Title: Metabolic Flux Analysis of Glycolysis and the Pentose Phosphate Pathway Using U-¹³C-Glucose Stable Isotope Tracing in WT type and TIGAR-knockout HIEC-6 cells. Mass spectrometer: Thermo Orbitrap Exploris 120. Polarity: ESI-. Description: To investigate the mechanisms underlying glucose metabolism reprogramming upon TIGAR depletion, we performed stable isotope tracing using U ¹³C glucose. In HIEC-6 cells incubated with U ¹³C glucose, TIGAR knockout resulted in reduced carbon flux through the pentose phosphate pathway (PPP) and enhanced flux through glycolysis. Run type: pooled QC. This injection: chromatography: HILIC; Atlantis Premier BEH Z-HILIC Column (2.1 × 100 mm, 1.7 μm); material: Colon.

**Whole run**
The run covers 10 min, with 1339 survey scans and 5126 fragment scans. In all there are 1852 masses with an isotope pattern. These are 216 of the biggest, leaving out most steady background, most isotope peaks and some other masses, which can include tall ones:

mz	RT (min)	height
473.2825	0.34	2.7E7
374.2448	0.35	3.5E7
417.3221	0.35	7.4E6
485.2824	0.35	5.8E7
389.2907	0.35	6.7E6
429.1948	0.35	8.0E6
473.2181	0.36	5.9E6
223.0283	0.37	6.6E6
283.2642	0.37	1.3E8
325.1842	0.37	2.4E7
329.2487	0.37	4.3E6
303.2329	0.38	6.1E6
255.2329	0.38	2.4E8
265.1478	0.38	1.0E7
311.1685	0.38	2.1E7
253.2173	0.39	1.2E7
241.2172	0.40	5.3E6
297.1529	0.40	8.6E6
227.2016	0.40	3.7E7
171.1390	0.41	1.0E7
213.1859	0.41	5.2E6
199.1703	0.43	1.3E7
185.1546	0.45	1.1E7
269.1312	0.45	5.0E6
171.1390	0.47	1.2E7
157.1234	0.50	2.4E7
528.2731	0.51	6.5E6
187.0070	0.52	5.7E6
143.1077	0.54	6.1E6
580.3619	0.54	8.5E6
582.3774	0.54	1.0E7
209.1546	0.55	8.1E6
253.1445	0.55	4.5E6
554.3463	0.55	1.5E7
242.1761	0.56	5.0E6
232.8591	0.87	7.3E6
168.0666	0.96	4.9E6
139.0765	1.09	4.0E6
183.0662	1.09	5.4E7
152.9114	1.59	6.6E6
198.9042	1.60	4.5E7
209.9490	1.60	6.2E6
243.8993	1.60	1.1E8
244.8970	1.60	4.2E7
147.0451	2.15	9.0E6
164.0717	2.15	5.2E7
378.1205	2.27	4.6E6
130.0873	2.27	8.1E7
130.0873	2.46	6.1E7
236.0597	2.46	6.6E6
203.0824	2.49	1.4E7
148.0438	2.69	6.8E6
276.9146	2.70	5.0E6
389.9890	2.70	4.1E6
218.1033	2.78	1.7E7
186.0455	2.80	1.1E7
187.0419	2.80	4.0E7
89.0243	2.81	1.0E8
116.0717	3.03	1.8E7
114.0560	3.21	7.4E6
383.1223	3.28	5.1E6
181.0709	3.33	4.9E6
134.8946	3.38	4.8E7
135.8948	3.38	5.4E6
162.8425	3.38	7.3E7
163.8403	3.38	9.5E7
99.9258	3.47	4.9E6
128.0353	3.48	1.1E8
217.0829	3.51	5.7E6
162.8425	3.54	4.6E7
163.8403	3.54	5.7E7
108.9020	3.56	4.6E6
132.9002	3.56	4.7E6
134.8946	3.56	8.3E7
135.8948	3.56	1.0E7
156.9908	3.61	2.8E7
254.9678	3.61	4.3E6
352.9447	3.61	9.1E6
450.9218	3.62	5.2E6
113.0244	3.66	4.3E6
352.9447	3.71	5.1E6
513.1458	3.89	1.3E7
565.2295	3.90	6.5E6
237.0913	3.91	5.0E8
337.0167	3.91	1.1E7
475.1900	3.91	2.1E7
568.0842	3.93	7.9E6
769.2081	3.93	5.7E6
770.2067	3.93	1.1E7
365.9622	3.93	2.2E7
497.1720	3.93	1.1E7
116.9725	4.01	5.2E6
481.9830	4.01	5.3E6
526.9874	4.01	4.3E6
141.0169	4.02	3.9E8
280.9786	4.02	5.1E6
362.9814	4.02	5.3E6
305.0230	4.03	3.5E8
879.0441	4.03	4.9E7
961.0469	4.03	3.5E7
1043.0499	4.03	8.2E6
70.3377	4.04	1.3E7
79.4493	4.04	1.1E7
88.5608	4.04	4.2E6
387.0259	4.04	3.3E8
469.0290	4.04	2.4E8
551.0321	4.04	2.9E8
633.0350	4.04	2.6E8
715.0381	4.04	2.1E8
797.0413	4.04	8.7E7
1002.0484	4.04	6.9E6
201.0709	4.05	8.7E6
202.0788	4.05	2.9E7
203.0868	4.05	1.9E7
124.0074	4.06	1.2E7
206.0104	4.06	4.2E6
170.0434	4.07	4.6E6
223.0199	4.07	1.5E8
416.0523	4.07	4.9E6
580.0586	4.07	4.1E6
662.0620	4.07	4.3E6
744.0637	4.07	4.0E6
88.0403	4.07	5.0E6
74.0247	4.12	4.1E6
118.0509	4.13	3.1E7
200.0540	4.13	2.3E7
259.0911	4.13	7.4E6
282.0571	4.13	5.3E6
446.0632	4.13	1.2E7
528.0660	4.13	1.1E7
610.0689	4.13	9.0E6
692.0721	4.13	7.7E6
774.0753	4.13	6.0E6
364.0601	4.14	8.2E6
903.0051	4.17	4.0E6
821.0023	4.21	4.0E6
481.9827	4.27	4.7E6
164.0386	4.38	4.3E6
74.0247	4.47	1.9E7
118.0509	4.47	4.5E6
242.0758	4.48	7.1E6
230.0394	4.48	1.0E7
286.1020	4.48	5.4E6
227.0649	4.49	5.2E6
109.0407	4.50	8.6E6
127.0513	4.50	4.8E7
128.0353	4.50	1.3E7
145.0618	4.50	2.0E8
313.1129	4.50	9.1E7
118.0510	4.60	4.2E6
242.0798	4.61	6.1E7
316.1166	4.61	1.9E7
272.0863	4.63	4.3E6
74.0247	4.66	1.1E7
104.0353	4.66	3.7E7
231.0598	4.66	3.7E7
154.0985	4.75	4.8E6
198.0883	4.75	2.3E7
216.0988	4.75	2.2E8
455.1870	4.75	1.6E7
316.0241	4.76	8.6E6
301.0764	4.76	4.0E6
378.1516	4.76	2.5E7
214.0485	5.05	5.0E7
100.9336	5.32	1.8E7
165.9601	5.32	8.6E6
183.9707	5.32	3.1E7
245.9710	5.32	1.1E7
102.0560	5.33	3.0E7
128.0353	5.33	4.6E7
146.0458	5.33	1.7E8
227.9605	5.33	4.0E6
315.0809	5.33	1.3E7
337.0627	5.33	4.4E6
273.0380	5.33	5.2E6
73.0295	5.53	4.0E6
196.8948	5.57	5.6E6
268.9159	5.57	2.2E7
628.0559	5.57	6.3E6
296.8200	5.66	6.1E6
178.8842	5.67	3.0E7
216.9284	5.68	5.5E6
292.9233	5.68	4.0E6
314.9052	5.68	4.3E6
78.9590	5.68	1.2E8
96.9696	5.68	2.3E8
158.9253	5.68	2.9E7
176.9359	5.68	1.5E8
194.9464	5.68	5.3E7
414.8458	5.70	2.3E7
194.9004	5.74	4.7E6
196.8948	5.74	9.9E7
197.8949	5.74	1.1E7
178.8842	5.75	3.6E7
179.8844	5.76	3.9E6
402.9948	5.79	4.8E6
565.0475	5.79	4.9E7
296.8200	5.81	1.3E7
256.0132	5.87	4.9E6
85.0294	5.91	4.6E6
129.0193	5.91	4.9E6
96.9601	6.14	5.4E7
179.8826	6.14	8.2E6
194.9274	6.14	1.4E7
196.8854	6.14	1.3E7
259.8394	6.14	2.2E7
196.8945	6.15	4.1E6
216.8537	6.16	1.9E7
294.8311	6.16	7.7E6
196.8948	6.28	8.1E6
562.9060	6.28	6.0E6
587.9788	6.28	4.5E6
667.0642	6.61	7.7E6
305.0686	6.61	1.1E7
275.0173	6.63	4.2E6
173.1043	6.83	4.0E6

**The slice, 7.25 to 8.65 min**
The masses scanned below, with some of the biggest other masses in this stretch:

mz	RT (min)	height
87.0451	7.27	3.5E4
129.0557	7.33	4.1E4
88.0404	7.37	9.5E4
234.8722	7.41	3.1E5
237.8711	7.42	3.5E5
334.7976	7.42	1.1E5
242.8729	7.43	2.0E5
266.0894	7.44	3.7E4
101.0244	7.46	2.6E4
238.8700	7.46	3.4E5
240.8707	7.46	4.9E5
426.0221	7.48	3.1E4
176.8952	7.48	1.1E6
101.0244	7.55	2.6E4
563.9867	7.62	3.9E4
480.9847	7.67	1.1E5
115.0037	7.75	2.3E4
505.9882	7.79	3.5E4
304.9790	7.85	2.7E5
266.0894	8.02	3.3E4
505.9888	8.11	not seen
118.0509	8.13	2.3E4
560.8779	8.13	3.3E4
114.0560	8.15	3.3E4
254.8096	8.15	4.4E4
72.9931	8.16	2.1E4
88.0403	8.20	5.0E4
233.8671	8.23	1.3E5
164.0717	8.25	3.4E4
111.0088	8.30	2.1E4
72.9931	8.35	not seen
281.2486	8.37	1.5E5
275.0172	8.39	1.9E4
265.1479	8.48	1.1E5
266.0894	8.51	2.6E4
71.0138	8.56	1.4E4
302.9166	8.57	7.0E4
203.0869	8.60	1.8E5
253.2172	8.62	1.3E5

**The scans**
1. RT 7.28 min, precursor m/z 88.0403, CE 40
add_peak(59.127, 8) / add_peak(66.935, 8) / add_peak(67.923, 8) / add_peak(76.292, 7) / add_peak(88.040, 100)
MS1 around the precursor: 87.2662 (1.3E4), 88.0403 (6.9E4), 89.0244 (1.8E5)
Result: Tentative composition C3H6NO2-. May be an in-source fragment.

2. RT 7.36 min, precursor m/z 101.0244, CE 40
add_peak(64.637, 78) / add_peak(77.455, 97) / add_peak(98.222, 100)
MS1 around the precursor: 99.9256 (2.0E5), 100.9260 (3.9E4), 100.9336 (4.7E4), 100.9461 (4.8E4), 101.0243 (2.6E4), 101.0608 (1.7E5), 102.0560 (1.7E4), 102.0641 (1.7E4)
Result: The ion is C4H5O3-. A better scan would help confirm this. The spectrum may be mixed.

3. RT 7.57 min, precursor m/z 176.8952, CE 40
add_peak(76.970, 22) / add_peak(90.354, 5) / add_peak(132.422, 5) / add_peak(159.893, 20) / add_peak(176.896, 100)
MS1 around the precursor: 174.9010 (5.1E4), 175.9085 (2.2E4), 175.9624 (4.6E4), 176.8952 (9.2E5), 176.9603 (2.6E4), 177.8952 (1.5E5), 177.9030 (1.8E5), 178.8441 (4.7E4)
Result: Likely inorganic or metal-containing ion. A better scan would help confirm this. Confidence 0.78.

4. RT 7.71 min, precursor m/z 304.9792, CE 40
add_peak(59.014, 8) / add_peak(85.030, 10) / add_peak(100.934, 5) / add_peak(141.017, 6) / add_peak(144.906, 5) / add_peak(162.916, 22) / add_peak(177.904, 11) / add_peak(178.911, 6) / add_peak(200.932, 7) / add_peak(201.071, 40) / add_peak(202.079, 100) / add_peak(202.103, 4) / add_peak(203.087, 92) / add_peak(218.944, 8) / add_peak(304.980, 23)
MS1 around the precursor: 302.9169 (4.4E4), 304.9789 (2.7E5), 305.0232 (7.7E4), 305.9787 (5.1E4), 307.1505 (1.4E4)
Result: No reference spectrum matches. No formula scored well. By mass alone: 85.030 C4H5O2-, 59.014 C2H3O2-.

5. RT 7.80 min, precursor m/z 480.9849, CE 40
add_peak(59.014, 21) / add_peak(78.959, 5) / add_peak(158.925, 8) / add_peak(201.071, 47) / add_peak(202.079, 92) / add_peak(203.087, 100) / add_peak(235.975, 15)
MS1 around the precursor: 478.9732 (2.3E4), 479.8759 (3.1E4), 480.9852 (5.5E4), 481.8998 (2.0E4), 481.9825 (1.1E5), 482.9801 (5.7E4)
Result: Reads as copper adduct ion (CuC16H17NO10Cl-). Confidence 0.62.

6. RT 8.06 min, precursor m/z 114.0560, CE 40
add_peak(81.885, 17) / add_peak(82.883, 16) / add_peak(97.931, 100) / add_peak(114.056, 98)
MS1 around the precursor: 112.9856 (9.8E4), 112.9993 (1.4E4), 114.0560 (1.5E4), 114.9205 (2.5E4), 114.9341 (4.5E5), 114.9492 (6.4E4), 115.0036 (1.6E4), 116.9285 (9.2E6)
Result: Tentative composition C5H8NO2-. Much of the strong signal is not assigned to this ion.

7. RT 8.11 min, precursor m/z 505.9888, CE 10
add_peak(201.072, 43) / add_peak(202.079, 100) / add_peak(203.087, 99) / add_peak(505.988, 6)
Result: Reads as copper adduct ion (CuC13H18N3O12Cl-). Confidence 0.57.

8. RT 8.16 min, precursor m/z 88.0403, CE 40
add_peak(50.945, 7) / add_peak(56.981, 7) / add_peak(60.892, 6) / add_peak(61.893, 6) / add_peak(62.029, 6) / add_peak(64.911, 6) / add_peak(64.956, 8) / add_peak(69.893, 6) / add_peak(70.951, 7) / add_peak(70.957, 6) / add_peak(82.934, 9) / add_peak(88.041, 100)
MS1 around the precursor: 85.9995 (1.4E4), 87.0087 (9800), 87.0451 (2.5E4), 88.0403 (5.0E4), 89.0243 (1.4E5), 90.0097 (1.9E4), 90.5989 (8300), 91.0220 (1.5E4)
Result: Tentative composition C3H6NO2-.

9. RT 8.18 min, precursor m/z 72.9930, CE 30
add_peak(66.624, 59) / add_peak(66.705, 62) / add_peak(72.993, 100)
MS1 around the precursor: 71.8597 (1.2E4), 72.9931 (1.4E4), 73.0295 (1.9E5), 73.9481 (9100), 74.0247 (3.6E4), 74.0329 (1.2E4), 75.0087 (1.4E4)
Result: The ion is C2HO3-. This ion alone may not settle the call. The spectrum may be mixed.

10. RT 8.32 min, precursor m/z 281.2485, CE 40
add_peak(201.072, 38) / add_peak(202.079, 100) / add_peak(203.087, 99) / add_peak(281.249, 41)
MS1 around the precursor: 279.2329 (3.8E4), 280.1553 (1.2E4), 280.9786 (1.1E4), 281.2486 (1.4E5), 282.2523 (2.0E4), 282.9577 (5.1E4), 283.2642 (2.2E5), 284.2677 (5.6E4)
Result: The ion is C18H33O2-. Much of the strong signal is not assigned to this ion.

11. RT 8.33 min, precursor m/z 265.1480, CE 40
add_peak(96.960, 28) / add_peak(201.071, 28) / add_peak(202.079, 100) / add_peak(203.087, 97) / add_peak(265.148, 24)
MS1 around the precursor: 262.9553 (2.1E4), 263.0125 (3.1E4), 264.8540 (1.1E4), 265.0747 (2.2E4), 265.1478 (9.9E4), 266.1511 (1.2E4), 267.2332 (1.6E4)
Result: The ion is C12H25O4S-. Much of the strong signal is not assigned to this ion.

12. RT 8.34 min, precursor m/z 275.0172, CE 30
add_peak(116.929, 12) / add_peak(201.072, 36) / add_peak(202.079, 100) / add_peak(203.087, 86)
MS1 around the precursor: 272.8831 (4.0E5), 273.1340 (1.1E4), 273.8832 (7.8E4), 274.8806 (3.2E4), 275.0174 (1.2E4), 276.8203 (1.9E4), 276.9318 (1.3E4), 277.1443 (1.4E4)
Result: The ion is C6H12O10P-. Much of the strong signal is not assigned to this ion. The spectrum may be mixed.

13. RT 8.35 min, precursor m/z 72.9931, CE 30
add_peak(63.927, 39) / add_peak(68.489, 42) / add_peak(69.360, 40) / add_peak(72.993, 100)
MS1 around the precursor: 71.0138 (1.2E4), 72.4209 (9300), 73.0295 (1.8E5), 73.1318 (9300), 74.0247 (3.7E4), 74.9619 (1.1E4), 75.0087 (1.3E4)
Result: Tentative composition C2HO3-. This ion alone may not settle the call.

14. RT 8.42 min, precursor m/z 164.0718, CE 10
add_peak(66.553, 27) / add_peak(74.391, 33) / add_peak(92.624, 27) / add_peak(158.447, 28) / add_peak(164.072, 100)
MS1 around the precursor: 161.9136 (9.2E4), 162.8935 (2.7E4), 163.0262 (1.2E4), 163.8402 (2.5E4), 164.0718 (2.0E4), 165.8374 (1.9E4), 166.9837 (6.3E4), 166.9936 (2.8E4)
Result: The ion is C9H10NO2-. A better scan would help confirm this. The spectrum may be mixed.

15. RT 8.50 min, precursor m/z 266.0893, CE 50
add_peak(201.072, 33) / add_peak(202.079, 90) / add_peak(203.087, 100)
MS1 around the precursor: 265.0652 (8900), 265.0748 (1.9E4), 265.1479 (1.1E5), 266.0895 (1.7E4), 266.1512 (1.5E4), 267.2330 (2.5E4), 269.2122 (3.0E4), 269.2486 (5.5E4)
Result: Tentative composition C10H12N5O4-. Much of the strong signal is not assigned to this ion.

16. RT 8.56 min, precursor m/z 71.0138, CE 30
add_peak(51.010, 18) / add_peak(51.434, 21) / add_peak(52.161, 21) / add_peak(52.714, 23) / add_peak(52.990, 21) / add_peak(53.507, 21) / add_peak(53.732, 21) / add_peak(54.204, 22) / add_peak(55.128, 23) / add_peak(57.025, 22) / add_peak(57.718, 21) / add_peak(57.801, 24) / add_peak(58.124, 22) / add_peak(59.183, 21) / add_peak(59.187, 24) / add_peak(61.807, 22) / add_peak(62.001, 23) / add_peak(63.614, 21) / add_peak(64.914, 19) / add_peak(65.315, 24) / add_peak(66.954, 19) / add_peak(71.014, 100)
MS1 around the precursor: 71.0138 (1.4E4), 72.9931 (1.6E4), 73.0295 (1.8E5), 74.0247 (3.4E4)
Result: Tentative composition C3H3O2-. Much of the strong signal is not assigned to this ion.

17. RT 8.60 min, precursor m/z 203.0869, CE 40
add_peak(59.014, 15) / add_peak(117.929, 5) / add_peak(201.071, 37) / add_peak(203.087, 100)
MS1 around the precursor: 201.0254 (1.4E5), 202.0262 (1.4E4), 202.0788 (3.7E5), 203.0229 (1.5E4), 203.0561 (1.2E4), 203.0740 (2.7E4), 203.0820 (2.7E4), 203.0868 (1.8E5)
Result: Tentative composition C16H11-.

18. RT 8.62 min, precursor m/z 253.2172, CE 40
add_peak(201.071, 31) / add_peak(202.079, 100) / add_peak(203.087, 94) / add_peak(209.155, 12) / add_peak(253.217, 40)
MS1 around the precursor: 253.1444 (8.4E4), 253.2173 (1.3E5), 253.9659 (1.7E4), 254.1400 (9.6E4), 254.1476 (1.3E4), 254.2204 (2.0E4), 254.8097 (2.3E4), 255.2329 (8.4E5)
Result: C16H29O2-; most likely C16H30O2 as [M-H]-. No structure assigned. Much of the strong signal is not assigned to this ion.

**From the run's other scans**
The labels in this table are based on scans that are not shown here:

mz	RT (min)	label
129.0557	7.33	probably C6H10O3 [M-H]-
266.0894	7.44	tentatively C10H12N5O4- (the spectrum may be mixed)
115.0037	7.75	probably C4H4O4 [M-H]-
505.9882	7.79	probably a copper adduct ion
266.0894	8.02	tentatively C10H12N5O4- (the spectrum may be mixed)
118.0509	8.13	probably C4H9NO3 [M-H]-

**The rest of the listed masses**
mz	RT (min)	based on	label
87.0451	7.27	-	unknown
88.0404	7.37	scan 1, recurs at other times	tentatively C3H6NO2- (perhaps background, or a peak's tail)
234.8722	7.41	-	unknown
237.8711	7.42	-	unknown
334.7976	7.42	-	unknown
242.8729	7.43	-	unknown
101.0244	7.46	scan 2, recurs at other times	probably C4H5O3- (the spectrum may be mixed) (perhaps background, or a peak's tail)
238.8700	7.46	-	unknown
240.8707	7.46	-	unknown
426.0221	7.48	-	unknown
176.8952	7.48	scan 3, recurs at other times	probably an inorganic or metal-containing ion (perhaps background, or a peak's tail)
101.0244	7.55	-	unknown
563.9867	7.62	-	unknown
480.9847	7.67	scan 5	probably a copper adduct ion
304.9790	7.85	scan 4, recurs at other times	unknown (perhaps background, or a peak's tail)
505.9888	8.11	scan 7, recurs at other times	probably a copper adduct ion (not in the survey scan, so doubtful) (perhaps background, or a peak's tail)
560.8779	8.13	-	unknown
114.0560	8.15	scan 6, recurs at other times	tentatively C5H8NO2- (the spectrum may be mixed) (perhaps background, or a peak's tail)
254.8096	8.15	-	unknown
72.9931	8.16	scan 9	probably C2HO3- (the spectrum may be mixed)
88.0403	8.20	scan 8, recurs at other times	tentatively C3H6NO2- (perhaps background, or a peak's tail)
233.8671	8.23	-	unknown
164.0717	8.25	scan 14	probably C9H10NO2- (the spectrum may be mixed)
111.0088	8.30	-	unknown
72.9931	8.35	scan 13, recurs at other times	tentatively C2HO3- (not in the survey scan, so doubtful) (perhaps background, or a peak's tail)
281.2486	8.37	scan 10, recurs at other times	probably C18H33O2- (the spectrum may be mixed) (perhaps background, or a peak's tail)
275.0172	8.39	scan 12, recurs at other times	probably C6H12O10P- (the spectrum may be mixed) (perhaps background, or a peak's tail)
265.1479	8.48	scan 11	probably C12H25O4S- (the spectrum may be mixed)
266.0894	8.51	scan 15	tentatively C10H12N5O4- (the spectrum may be mixed)
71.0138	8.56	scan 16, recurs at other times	tentatively C3H3O2- (the spectrum may be mixed) (perhaps background, or a peak's tail)
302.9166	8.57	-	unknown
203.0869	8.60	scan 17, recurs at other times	tentatively C16H11- (perhaps background, or a peak's tail)
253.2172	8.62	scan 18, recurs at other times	probably C16H30O2 [M-H]- (the spectrum may be mixed) (perhaps background, or a peak's tail)